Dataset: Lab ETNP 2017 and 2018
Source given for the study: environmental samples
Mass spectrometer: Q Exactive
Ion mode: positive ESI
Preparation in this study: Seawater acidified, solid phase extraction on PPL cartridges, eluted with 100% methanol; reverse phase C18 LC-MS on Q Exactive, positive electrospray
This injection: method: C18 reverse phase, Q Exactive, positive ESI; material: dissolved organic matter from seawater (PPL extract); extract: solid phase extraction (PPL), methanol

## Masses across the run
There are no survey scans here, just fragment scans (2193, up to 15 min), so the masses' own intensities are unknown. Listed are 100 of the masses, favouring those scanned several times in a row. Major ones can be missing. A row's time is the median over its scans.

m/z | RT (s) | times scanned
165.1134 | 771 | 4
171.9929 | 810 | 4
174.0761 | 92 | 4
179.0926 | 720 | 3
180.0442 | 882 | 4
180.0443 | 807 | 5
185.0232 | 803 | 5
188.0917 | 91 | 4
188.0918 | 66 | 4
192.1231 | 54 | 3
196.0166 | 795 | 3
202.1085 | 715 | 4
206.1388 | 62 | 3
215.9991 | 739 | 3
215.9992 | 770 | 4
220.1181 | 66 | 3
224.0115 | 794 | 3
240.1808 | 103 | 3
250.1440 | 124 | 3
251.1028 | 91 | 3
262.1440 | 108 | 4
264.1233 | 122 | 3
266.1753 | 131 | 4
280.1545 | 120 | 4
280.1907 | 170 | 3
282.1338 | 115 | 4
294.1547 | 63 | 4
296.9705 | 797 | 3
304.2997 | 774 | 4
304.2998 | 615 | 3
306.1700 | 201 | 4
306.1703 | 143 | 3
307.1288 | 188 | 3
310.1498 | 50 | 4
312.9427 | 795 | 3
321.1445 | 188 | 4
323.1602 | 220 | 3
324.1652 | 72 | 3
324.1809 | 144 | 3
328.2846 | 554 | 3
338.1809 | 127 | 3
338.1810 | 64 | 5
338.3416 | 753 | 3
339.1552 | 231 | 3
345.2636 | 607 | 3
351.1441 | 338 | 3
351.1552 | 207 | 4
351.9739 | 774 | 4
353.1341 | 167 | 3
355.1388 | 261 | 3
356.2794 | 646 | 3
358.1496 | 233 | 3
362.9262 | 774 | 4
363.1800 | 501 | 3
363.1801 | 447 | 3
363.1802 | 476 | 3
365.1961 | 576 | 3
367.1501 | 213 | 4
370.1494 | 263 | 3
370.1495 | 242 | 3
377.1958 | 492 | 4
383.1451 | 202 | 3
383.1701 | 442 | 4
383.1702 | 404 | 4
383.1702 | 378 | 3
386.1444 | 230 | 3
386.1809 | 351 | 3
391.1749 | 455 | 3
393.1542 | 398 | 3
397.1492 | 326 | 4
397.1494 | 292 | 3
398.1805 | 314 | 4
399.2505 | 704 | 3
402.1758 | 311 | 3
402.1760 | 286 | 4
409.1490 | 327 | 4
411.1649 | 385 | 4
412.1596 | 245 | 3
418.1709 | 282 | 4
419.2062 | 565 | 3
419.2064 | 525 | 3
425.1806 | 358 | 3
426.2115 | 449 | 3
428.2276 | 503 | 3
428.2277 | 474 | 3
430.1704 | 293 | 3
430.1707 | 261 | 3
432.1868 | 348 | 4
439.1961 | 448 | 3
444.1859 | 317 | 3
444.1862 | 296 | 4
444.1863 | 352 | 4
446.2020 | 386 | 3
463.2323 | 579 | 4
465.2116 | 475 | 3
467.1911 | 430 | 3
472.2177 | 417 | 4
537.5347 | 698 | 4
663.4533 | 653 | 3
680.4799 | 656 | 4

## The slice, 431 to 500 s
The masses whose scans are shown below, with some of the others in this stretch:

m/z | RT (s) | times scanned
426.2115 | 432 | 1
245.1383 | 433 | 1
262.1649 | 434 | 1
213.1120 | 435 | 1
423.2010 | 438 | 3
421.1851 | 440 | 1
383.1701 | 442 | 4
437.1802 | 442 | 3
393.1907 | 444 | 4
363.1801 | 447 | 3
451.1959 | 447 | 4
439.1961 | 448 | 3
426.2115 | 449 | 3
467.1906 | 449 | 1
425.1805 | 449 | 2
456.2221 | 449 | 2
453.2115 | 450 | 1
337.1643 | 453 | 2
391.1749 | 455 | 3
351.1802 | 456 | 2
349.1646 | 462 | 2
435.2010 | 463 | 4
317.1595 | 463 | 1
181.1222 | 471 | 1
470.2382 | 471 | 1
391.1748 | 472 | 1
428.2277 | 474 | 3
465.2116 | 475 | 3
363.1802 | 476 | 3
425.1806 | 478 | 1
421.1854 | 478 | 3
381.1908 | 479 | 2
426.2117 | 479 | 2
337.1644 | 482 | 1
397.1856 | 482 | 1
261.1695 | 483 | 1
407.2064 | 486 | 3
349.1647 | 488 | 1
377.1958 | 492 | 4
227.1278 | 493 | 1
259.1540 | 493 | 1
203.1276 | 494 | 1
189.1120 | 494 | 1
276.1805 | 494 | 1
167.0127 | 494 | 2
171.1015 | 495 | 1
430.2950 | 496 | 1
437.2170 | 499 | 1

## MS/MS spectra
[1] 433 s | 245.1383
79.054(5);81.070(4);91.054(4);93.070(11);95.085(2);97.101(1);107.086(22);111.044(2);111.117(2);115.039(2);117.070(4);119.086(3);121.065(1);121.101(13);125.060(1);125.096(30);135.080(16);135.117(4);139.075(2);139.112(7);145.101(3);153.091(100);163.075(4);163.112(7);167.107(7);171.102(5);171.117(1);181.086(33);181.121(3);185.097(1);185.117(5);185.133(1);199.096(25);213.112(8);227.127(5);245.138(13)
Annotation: [M+H]+ of C12H20O5; a weak lead is dimethyl 4-oxodecanedioate, COC(=O)CCCCCC(=O)CCC(=O)OC or something close to it.
Peak assignments: 245.138: C12H21O5+ (precursor) | 227.127: C12H19O4+ (H2O lost) | 213.112: C11H17O4+ (CH4O lost) | 199.096: C10H15O4+ (C2H6O lost) | 185.117: C10H17O3+ (C2H4O2 lost) | 181.086: C10H13O3+ | 171.102: C9H15O3+ (C3H6O2 lost) | 167.107: C10H15O2+ (C2H6O3 lost) | 163.112: C11H15O+ | 153.091: C9H13O2+ (C3H8O3 lost) | 139.112: C9H15O+ | 135.117: C10H15+ | 135.080: C9H11O+ | 125.096: C8H13O+ | 121.101: C9H13+ | 107.086: C8H11+ | 93.070: C7H9+ | 79.054: C6H7+
Structure candidates for C12H20O5 [M+H]+, most likely first: dimethyl 4-oxodecanedioate, COC(=O)CCCCCC(=O)CCC(=O)OC 0.38 | dimethyl 5-oxodecanedioate, COC(=O)CCCCC(=O)CCCC(=O)OC 0.04 | dimethyl 2-(3-oxobutyl)hexanedioate, COC(=O)CCCC(CCC(C)=O)C(=O)OC 0.03 | other 0.55

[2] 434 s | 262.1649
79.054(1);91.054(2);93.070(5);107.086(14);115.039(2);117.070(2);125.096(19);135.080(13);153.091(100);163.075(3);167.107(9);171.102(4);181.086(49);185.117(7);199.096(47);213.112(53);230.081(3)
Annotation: Appears at about the same time as scan 1, and the two masses fit one molecule, C12H20O5, as [M+H]+ there and [M+NH4]+ here. That would make the ion C12H24NO5+.
Peak assignments: 213.112: C11H17O4+ | 199.096: C10H15O4+ | 185.117: C10H17O3+ (C2H7NO2 lost) | 181.086: C10H13O3+ | 171.102: C9H15O3+ (C3H9NO2 lost) | 167.107: C10H15O2+ | 153.091: C9H13O2+ | 135.080: C9H11O+ | 125.096: C8H13O+ | 107.086: C8H11+ | 93.070: C7H9+

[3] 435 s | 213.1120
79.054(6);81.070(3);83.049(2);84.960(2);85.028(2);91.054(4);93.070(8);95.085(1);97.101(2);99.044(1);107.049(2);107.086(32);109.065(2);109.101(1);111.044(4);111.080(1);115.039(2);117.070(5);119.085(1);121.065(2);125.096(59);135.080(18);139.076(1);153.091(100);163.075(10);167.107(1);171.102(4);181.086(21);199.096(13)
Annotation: The ion is C11H17O4+. Possibly formed in the source.
Peak assignments: 199.096: C10H15O4+ (CH2 lost) | 181.086: C10H13O3+ (CH4O lost) | 171.102: C9H15O3+ (C2H2O lost) | 163.075: C10H11O2+ | 153.091: C9H13O2+ (C2H4O2 lost) | 135.080: C9H11O+ (C2H6O3 lost) | 125.096: C8H13O+ (C3H4O3 lost) | 117.070: C9H9+ | 107.086: C8H11+ | 93.070: C7H9+ | 79.054: C6H7+

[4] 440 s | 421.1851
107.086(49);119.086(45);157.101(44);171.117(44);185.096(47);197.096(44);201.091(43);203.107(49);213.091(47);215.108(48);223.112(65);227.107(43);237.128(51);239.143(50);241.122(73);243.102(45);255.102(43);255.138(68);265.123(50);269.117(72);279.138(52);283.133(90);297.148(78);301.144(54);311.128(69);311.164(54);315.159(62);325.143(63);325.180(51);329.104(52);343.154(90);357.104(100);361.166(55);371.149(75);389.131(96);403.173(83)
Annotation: C22H29O8+; most likely C22H28O8 as [M+H]+. No structure assigned.
Peak assignments: 371.149: C21H23O6+ | 361.166: C20H25O6+ (C2H4O2 lost) | 343.154: C20H23O5+ (C2H6O3 lost) | 325.180: C21H25O3+ (CH4O5 lost) | 325.143: C20H21O4+ | 315.159: C19H23O4+ | 311.164: C20H23O3+ | 311.128: C19H19O4+ | 301.144: C18H21O4+ | 297.148: C19H21O3+ | 283.133: C18H19O3+ | 279.138: C19H19O2+ | 269.117: C17H17O3+ | 255.138: C17H19O2+ | 255.102: C16H15O3+ | 243.102: C15H15O3+ | 241.122: C16H17O2+ | 239.143: C17H19O+ | 227.107: C15H15O2+ | 223.112: C16H15O+ | 213.091: C14H13O2+ | 203.107: C13H15O2+ | 201.091: C13H13O2+ | 197.096: C14H13O+ | 185.096: C13H13O+ | 171.117: C13H15+ | 157.101: C12H13+ | 119.086: C9H11+ | 107.086: C8H11+

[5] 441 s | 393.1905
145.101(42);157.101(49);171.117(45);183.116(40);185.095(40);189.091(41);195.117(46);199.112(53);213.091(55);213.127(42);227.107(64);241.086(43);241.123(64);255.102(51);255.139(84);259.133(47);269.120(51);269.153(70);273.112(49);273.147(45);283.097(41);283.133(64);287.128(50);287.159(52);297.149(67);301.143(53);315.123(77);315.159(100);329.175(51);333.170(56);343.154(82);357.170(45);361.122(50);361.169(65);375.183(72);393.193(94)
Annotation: C21H29O7+; most likely C21H28O7 as [M+H]+. No structure assigned.
Peak assignments: 393.193: C21H29O7+ (precursor) | 357.170: C21H25O5+ (2 H2O lost) | 343.154: C20H23O5+ | 333.170: C19H25O5+ (C2H4O2 lost) | 329.175: C20H25O4+ (CH2O2 + H2O lost) | 315.159: C19H23O4+ (C2H6O3 lost) | 315.123: C18H19O5+ | 301.143: C18H21O4+ (C3H8O3 lost) | 297.149: C19H21O3+ | 287.128: C17H19O4+ | 283.133: C18H19O3+ | 273.112: C16H17O4+ | 269.153: C18H21O2+ | 259.133: C16H19O3+ | 255.139: C17H19O2+ | 241.123: C16H17O2+ | 227.107: C15H15O2+ | 213.127: C15H17O+ | 213.091: C14H13O2+ | 199.112: C14H15O+ | 195.117: C15H15+ | 189.091: C12H13O2+ | 185.095: C13H13O+ | 183.116: C14H15+ | 171.117: C13H15+ | 157.101: C12H13+ | 145.101: C11H13+

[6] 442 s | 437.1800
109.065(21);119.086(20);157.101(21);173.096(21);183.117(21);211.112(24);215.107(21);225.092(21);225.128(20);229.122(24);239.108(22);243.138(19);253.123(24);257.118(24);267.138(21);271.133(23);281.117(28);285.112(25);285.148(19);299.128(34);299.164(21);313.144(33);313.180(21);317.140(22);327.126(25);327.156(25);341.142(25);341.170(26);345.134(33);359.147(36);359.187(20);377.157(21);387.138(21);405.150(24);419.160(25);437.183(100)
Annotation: C22H29O9+; most likely C22H28O9 as [M+H]+. No structure assigned.
Peak assignments: 437.183: C22H29O9+ (precursor) | 345.134: C19H21O6+ (C3H8O3 lost) | 313.180: C20H25O3+ | 313.144: C19H21O4+ | 299.164: C19H23O3+ | 299.128: C18H19O4+ | 285.148: C18H21O3+ | 285.112: C17H17O4+ | 271.133: C17H19O3+ | 267.138: C18H19O2+ | 257.118: C16H17O3+ | 253.123: C17H17O2+ | 243.138: C16H19O2+ | 229.122: C15H17O2+ | 225.128: C16H17O+ | 215.107: C14H15O2+ | 211.112: C15H15O+ | 183.117: C14H15+ | 173.096: C12H13O+ | 157.101: C12H13+ | 119.086: C9H11+ | 109.065: C7H9O+

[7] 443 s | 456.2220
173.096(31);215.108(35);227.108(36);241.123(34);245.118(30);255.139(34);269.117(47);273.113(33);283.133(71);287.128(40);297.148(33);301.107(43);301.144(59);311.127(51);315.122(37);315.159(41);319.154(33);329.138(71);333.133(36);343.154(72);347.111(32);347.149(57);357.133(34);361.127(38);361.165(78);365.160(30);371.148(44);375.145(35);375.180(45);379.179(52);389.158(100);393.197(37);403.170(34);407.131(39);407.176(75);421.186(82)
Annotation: C22H34NO9+; most likely C22H30O9 as [M+NH4]+. No structure assigned.
Peak assignments: 421.186: C22H29O8+ (H2O + NH3 lost) | 375.180: C21H27O6+ | 375.145: C20H23O7+ | 371.148: C21H23O6+ | 365.160: C19H25O7+ (C3H9NO2 lost) | 361.165: C20H25O6+ | 361.127: C19H21O7+ | 357.133: C20H21O6+ | 347.149: C19H23O6+ | 343.154: C20H23O5+ | 329.138: C19H21O5+ | 319.154: C18H23O5+ | 315.159: C19H23O4+ | 311.127: C19H19O4+ | 297.148: C19H21O3+ | 245.118: C15H17O3+ | 241.123: C16H17O2+ | 215.108: C14H15O2+ | 173.096: C12H13O+

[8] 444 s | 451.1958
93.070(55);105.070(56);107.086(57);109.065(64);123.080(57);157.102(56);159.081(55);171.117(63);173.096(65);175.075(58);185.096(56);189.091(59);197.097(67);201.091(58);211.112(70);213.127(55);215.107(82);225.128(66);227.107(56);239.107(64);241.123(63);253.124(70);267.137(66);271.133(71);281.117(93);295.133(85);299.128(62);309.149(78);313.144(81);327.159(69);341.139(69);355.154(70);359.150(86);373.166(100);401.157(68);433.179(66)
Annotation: Tentative composition C23H31O9+.
Peak assignments: 373.166: C21H25O6+ (C2H6O3 lost) | 359.150: C20H23O6+ (C3H8O3 lost) | 355.154: C21H23O5+ | 341.139: C20H21O5+ | 327.159: C20H23O4+ | 313.144: C19H21O4+ | 309.149: C20H21O3+ | 299.128: C18H19O4+ | 271.133: C17H19O3+ | 267.137: C18H19O2+ | 241.123: C16H17O2+ | 239.107: C16H15O2+ | 227.107: C15H15O2+ | 225.128: C16H17O+ | 215.107: C14H15O2+ | 213.127: C15H17O+ | 211.112: C15H15O+ | 201.091: C13H13O2+ | 197.097: C14H13O+ | 189.091: C12H13O2+ | 185.096: C13H13O+ | 175.075: C11H11O2+ | 173.096: C12H13O+ | 171.117: C13H15+ | 159.081: C11H11O+ | 157.102: C12H13+ | 123.080: C8H11O+ | 109.065: C7H9O+ | 107.086: C8H11+ | 105.070: C8H9+ | 93.070: C7H9+

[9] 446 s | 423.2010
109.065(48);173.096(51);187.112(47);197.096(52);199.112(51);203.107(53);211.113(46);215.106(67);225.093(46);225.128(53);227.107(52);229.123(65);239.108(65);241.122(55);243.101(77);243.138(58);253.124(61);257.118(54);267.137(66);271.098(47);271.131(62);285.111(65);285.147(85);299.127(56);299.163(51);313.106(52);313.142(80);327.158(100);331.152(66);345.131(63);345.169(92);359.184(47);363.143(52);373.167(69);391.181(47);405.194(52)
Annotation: C22H31O8+; most likely C22H30O8 as [M+H]+. No structure assigned.

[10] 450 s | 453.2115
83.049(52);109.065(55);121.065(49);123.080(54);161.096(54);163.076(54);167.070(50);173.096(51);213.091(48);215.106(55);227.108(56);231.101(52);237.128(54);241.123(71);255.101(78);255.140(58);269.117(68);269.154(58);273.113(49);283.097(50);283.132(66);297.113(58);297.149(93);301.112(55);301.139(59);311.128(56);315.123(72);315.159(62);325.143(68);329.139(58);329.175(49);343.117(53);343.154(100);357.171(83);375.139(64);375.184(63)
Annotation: The ion is C23H33O9+. Another ion of the same compound would help confirm this.
Peak assignments: 357.171: C21H25O5+ | 343.154: C20H23O5+ | 329.175: C20H25O4+ | 325.143: C20H21O4+ | 315.159: C19H23O4+ | 273.113: C16H17O4+ | 269.154: C18H21O2+ | 241.123: C16H17O2+ | 231.101: C14H15O3+ | 213.091: C14H13O2+ | 173.096: C12H13O+ | 167.070: C9H11O3+ | 161.096: C11H13O+ | 123.080: C8H11O+ | 121.065: C8H9O+ | 109.065: C7H9O+ | 83.049: C5H7O+

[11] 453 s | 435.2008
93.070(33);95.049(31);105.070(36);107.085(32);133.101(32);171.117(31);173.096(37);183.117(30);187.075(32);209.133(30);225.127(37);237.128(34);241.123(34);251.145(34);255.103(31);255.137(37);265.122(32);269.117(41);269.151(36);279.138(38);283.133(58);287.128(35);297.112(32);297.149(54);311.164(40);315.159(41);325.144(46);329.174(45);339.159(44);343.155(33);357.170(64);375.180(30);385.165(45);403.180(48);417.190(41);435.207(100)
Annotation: C23H31O8+; most likely C23H30O8 as [M+H]+. No structure assigned.
Peak assignments: 417.190: C23H29O7+ (H2O lost) | 385.165: C22H25O6+ | 375.180: C21H27O6+ (C2H4O2 lost) | 357.170: C21H25O5+ (C2H6O3 lost) | 343.155: C20H23O5+ (C3H8O3 lost) | 339.159: C21H23O4+ | 329.174: C20H25O4+ | 325.144: C20H21O4+ | 315.159: C19H23O4+ | 311.164: C20H23O3+ | 297.149: C19H21O3+ | 287.128: C17H19O4+ | 283.133: C18H19O3+ | 269.117: C17H17O3+ | 255.137: C17H19O2+ | 241.123: C16H17O2+ | 237.128: C17H17O+ | 225.127: C16H17O+ | 209.133: C16H17+ | 187.075: C12H11O2+ | 183.117: C14H15+ | 173.096: C12H13O+ | 171.117: C13H15+ | 133.101: C10H13+ | 107.085: C8H11+ | 105.070: C8H9+ | 95.049: C6H7O+ | 93.070: C7H9+

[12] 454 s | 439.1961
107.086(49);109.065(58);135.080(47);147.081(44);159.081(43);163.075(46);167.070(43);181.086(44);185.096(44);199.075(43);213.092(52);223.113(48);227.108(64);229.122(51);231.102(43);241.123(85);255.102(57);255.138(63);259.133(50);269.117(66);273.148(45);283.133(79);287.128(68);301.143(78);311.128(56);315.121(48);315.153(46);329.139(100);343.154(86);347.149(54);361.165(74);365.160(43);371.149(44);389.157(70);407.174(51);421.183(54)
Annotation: Appears at about the same time as scan 7, and the two masses fit one molecule, C22H30O9, as [M+NH4]+ there and [M+H]+ here. So this ion is probably C22H31O9+.
Peak assignments: 371.149: C21H23O6+ | 365.160: C19H25O7+ (C3H6O2 lost) | 361.165: C20H25O6+ (C2H6O3 lost) | 347.149: C19H23O6+ (C3H8O3 lost) | 343.154: C20H23O5+ | 329.139: C19H21O5+ | 311.128: C19H19O4+ | 301.143: C18H21O4+ | 287.128: C17H19O4+ | 273.148: C17H21O3+ | 259.133: C16H19O3+ | 255.138: C17H19O2+ | 241.123: C16H17O2+ | 231.102: C14H15O3+ | 229.122: C15H17O2+ | 227.108: C15H15O2+ | 199.075: C13H11O2+ | 185.096: C13H13O+ | 181.086: C10H13O3+ | 167.070: C9H11O3+ | 163.075: C10H11O2+ | 159.081: C11H11O+ | 147.081: C10H11O+ | 135.080: C9H11O+ | 109.065: C7H9O+ | 107.086: C8H11+

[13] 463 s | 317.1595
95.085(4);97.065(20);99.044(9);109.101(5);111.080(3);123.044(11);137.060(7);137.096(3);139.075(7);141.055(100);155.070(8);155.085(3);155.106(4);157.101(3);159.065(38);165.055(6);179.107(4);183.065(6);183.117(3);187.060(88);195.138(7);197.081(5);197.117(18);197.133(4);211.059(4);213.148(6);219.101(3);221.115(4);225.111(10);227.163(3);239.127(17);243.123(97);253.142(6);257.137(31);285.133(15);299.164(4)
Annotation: C15H25O7+; most likely C15H24O7 as [M+H]+. No structure assigned.
Peak assignments: 285.133: C14H21O6+ (CH4O lost) | 257.137: C13H21O5+ (C2H4O2 lost) | 243.123: C12H19O5+ (C3H6O2 lost) | 239.127: C13H19O4+ (C2H6O3 lost) | 225.111: C12H17O4+ (C3H8O3 lost) | 213.148: C12H21O3+ | 197.117: C11H17O3+ | 197.081: C10H13O4+ | 195.138: C12H19O2+ | 187.060: C8H11O5+ | 183.065: C9H11O4+ | 179.107: C11H15O2+ | 165.055: C9H9O3+ | 159.065: C7H11O4+ | 155.070: C8H11O3+ | 141.055: C7H9O3+ | 139.075: C8H11O2+ | 137.060: C8H9O2+ | 123.044: C7H7O2+ | 109.101: C8H13+ | 99.044: C5H7O2+ | 97.065: C6H9O+

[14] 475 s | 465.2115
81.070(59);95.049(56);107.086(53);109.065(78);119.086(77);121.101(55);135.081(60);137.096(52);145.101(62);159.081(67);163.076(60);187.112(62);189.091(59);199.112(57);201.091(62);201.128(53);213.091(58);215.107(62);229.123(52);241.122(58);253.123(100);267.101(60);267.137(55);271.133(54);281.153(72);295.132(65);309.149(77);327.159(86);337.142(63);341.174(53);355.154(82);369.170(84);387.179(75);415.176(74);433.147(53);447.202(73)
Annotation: Tentative composition C24H33O9+.
Peak assignments: 447.202: C24H31O8+ (H2O lost) | 415.176: C23H27O7+ | 387.179: C22H27O6+ (C2H6O3 lost) | 369.170: C22H25O5+ | 355.154: C21H23O5+ | 327.159: C20H23O4+ | 281.153: C19H21O2+ | 271.133: C17H19O3+ | 253.123: C17H17O2+ | 241.122: C16H17O2+ | 229.123: C15H17O2+ | 215.107: C14H15O2+ | 213.091: C14H13O2+ | 201.128: C14H17O+ | 201.091: C13H13O2+ | 199.112: C14H15O+ | 189.091: C12H13O2+ | 187.112: C13H15O+ | 163.076: C10H11O2+ | 159.081: C11H11O+ | 145.101: C11H13+ | 137.096: C9H13O+ | 135.081: C9H11O+ | 121.101: C9H13+ | 119.086: C9H11+ | 109.065: C7H9O+ | 107.086: C8H11+ | 95.049: C6H7O+ | 81.070: C6H9+
Structure candidates for C24H32O9 [M+H]+, most likely first: Renillafoulin A, CC(=O)OC1CCC(C)=CC2OC(=O)C(C)C2(O)C(OC(C)=O)C2C(C)(O)C(=O)C=CC12C 0.18 | CC(=O)OCC12C(OC(C)=O)C(O)C(C)C3(CC(c4ccoc4)OC3O)C1CCCC21CO1 0.17 | CC(=O)OCC12C(OC(C)=O)CC(C)C3(CC(c4ccoc4)OC3O)C1CCC(O)C21CO1 0.06 | CC(=O)OC1CCC(C)=CC2OC(=O)C3(C)OC23C(O)C2C3(C)OC3CC(OC(C)=O)C12C 0.04 | other 0.55

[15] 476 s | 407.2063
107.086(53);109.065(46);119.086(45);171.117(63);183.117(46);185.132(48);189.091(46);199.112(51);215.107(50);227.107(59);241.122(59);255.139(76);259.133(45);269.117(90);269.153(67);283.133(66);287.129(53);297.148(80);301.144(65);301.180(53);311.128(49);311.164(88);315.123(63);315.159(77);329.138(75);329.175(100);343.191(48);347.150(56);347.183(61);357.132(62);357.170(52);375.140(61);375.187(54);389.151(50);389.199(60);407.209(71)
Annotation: C22H31O7+; most likely C22H30O7 as [M+H]+. No structure assigned.
Peak assignments: 407.209: C22H31O7+ (precursor) | 357.170: C21H25O5+ | 343.191: C21H27O4+ (CH2O2 + H2O lost) | 329.175: C20H25O4+ (C2H6O3 lost) | 329.138: C19H21O5+ | 315.159: C19H23O4+ (C3H8O3 lost) | 311.164: C20H23O3+ | 311.128: C19H19O4+ | 301.180: C19H25O3+ | 301.144: C18H21O4+ | 297.148: C19H21O3+ | 287.129: C17H19O4+ | 269.153: C18H21O2+ | 259.133: C16H19O3+ | 255.139: C17H19O2+ | 241.122: C16H17O2+ | 227.107: C15H15O2+ | 215.107: C14H15O2+ | 199.112: C14H15O+ | 189.091: C12H13O2+ | 185.132: C14H17+ | 183.117: C14H15+ | 171.117: C13H15+ | 119.086: C9H11+ | 109.065: C7H9O+ | 107.086: C8H11+

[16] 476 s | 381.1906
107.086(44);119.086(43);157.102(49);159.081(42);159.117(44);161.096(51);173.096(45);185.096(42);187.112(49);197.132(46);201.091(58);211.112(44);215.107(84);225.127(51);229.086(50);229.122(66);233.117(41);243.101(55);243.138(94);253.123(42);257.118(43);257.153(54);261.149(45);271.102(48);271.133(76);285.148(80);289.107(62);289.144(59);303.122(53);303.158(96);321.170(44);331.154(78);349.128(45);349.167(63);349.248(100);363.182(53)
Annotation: C20H29O7+; most likely C20H28O7 as [M+H]+. No structure assigned.
Peak assignments: 331.154: C19H23O5+ | 321.170: C18H25O5+ (C2H4O2 lost) | 303.158: C18H23O4+ (C2H6O3 lost) | 303.122: C17H19O5+ | 289.144: C17H21O4+ (C3H8O3 lost) | 285.148: C18H21O3+ | 271.133: C17H19O3+ | 261.149: C16H21O3+ | 257.153: C17H21O2+ | 253.123: C17H17O2+ | 243.138: C16H19O2+ | 233.117: C14H17O3+ | 229.122: C15H17O2+ | 215.107: C14H15O2+ | 201.091: C13H13O2+ | 197.132: C15H17+ | 187.112: C13H15O+ | 185.096: C13H13O+ | 173.096: C12H13O+ | 161.096: C11H13O+ | 159.117: C12H15+ | 159.081: C11H11O+ | 157.102: C12H13+ | 119.086: C9H11+ | 107.086: C8H11+

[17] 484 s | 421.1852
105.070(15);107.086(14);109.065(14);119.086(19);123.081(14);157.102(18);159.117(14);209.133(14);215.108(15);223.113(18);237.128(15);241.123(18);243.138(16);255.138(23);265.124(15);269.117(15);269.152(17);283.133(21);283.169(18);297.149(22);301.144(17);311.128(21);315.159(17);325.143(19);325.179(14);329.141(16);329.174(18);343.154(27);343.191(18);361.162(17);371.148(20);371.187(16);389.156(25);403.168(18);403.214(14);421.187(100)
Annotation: C22H29O8+; most likely C22H28O8 as [M+H]+. No structure assigned.
Peak assignments: 421.187: C22H29O8+ (precursor) | 343.191: C21H27O4+ (CH2O4 lost) | 343.154: C20H23O5+ (C2H6O3 lost) | 329.174: C20H25O4+ (C2H4O4 lost) | 325.179: C21H25O3+ (CH4O5 lost) | 325.143: C20H21O4+ | 315.159: C19H23O4+ | 311.128: C19H19O4+ | 301.144: C18H21O4+ | 297.149: C19H21O3+ | 283.169: C19H23O2+ | 283.133: C18H19O3+ | 269.117: C17H17O3+ | 255.138: C17H19O2+ | 243.138: C16H19O2+ | 237.128: C17H17O+ | 215.108: C14H15O2+ | 209.133: C16H17+ | 159.117: C12H15+ | 157.102: C12H13+ | 123.081: C8H11O+ | 119.086: C9H11+ | 109.065: C7H9O+ | 107.086: C8H11+ | 105.070: C8H9+

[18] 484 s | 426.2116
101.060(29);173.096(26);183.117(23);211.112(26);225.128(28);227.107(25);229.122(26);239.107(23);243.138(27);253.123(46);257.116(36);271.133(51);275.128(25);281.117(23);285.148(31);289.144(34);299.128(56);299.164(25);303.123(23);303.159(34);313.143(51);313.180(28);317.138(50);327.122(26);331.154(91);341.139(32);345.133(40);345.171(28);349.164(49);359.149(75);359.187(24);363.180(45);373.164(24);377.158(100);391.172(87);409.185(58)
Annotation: C21H32NO8+; most likely C21H28O8 as [M+NH4]+. No structure assigned.
Peak assignments: 409.185: C21H29O8+ (NH3 lost) | 373.164: C21H25O6+ (2 H2O + NH3 lost) | 363.180: C20H27O6+ (CH5NO2 lost) | 359.149: C20H23O6+ | 349.164: C19H25O6+ (C2H7NO2 lost) | 345.171: C20H25O5+ | 345.133: C19H21O6+ | 341.139: C20H21O5+ | 331.154: C19H23O5+ | 327.122: C19H19O5+ | 317.138: C18H21O5+ | 313.180: C20H25O3+ | 313.143: C19H21O4+ | 303.159: C18H23O4+ | 299.164: C19H23O3+ | 299.128: C18H19O4+ | 289.144: C17H21O4+ | 285.148: C18H21O3+ | 281.117: C18H17O3+ | 275.128: C16H19O4+ | 243.138: C16H19O2+ | 229.122: C15H17O2+ | 227.107: C15H15O2+ | 225.128: C16H17O+ | 211.112: C15H15O+ | 183.117: C14H15+ | 173.096: C12H13O+ | 101.060: C5H9O2+

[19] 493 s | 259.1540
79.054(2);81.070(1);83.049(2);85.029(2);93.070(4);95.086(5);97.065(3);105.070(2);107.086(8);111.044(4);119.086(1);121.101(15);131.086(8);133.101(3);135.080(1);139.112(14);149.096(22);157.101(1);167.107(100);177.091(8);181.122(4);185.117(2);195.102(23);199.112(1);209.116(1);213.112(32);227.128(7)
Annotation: [M+H]+ of C13H22O5; a weak lead is dimethyl 4-oxoundecanedioate, COC(=O)CCCCCCC(=O)CCC(=O)OC or something close to it.
Peak assignments: 227.128: C12H19O4+ (CH4O lost) | 213.112: C11H17O4+ (C2H6O lost) | 195.102: C11H15O3+ | 181.122: C11H17O2+ (C2H6O3 lost) | 177.091: C11H13O2+ | 167.107: C10H15O2+ (C3H8O3 lost) | 149.096: C10H13O+ | 139.112: C9H15O+ | 131.086: C10H11+ | 121.101: C9H13+ | 111.044: C6H7O2+ | 107.086: C8H11+ | 95.086: C7H11+
Structure candidates for C13H22O5 [M+H]+, most likely first: dimethyl 4-oxoundecanedioate, COC(=O)CCCCCCC(=O)CCC(=O)OC 0.14 | other 0.86

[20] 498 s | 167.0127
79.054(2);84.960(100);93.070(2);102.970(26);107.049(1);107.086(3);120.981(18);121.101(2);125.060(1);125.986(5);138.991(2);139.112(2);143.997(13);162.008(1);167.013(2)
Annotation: Reads as inorganic or metal-containing ion.

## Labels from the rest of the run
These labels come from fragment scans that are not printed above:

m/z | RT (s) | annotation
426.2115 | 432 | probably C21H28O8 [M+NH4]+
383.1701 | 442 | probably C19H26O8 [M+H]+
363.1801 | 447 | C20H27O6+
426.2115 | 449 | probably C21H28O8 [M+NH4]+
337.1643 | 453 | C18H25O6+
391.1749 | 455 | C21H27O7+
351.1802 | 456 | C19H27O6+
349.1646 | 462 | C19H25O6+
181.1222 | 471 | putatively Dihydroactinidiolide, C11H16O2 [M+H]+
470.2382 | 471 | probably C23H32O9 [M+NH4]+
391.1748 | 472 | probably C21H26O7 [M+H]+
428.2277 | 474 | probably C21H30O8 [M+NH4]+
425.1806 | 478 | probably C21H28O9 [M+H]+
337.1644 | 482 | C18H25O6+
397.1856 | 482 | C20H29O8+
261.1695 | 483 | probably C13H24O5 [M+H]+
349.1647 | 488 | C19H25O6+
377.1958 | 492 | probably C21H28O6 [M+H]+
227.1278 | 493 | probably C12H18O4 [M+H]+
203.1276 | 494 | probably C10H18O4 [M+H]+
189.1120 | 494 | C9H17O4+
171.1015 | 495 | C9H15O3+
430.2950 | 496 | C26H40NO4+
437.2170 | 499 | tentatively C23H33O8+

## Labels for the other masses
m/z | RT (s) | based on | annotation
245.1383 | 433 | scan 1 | tentatively dimethyl 4-oxodecanedioate or an isomer, C12H20O5 [M+H]+
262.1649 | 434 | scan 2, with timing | probably [M+NH4]+ of the molecule that gives 245.1383 (tentatively dimethyl 4-oxodecanedioate or an isomer)
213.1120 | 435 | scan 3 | C11H17O4+
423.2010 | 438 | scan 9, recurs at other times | probably C22H30O8 [M+H]+ (perhaps background, or a peak's tail)
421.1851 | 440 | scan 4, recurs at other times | probably C22H28O8 [M+H]+ (perhaps background, or a peak's tail)
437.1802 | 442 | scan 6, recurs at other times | probably C22H28O9 [M+H]+ (perhaps background, or a peak's tail)
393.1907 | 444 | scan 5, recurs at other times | probably C21H28O7 [M+H]+ (perhaps background, or a peak's tail)
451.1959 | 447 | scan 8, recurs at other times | tentatively C23H31O9+ (perhaps background, or a peak's tail)
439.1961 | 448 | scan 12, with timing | probably [M+H]+ of the molecule that gives 456.2221 (C22H30O9)
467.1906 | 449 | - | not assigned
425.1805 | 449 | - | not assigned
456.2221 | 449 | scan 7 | probably C22H30O9 [M+NH4]+
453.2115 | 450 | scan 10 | probably C23H33O9+
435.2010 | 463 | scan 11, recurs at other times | probably C23H30O8 [M+H]+ (perhaps background, or a peak's tail)
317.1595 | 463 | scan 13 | probably C15H24O7 [M+H]+
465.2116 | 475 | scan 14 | tentatively C24H33O9+
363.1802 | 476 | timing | probably [M+H-H2O]+ of the molecule that gives 381.1908 (C20H28O7)
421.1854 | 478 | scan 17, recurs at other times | probably C22H28O8 [M+H]+ (perhaps background, or a peak's tail)
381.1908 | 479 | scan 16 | probably C20H28O7 [M+H]+
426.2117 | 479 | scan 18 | probably C21H28O8 [M+NH4]+
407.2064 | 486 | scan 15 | probably C22H30O7 [M+H]+
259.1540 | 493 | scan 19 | tentatively dimethyl 4-oxoundecanedioate or an isomer, C13H22O5 [M+H]+
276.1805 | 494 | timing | probably [M+NH4]+ of the molecule that gives 259.1540 (tentatively dimethyl 4-oxoundecanedioate or an isomer)
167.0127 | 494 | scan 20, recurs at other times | probably an inorganic or metal-containing ion (perhaps background, or a peak's tail)

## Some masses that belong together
- At 433 s, 2 masses probably come from one molecule, tentatively dimethyl 4-oxodecanedioate or an isomer (C12H20O5): 245.1383 [M+H]+ and 262.1649 [M+NH4]+.
- At 449 s, 2 masses probably come from one molecule, C22H30O9: 456.2221 [M+NH4]+ and 439.1961 [M+H]+.
- At 479 s, 2 masses probably come from one molecule, C20H28O7: 381.1908 [M+H]+ and 363.1802 [M+H-H2O]+.
- At 493 s, 2 masses probably come from one molecule, tentatively dimethyl 4-oxoundecanedioate or an isomer (C13H22O5): 259.1540 [M+H]+ and 276.1805 [M+NH4]+.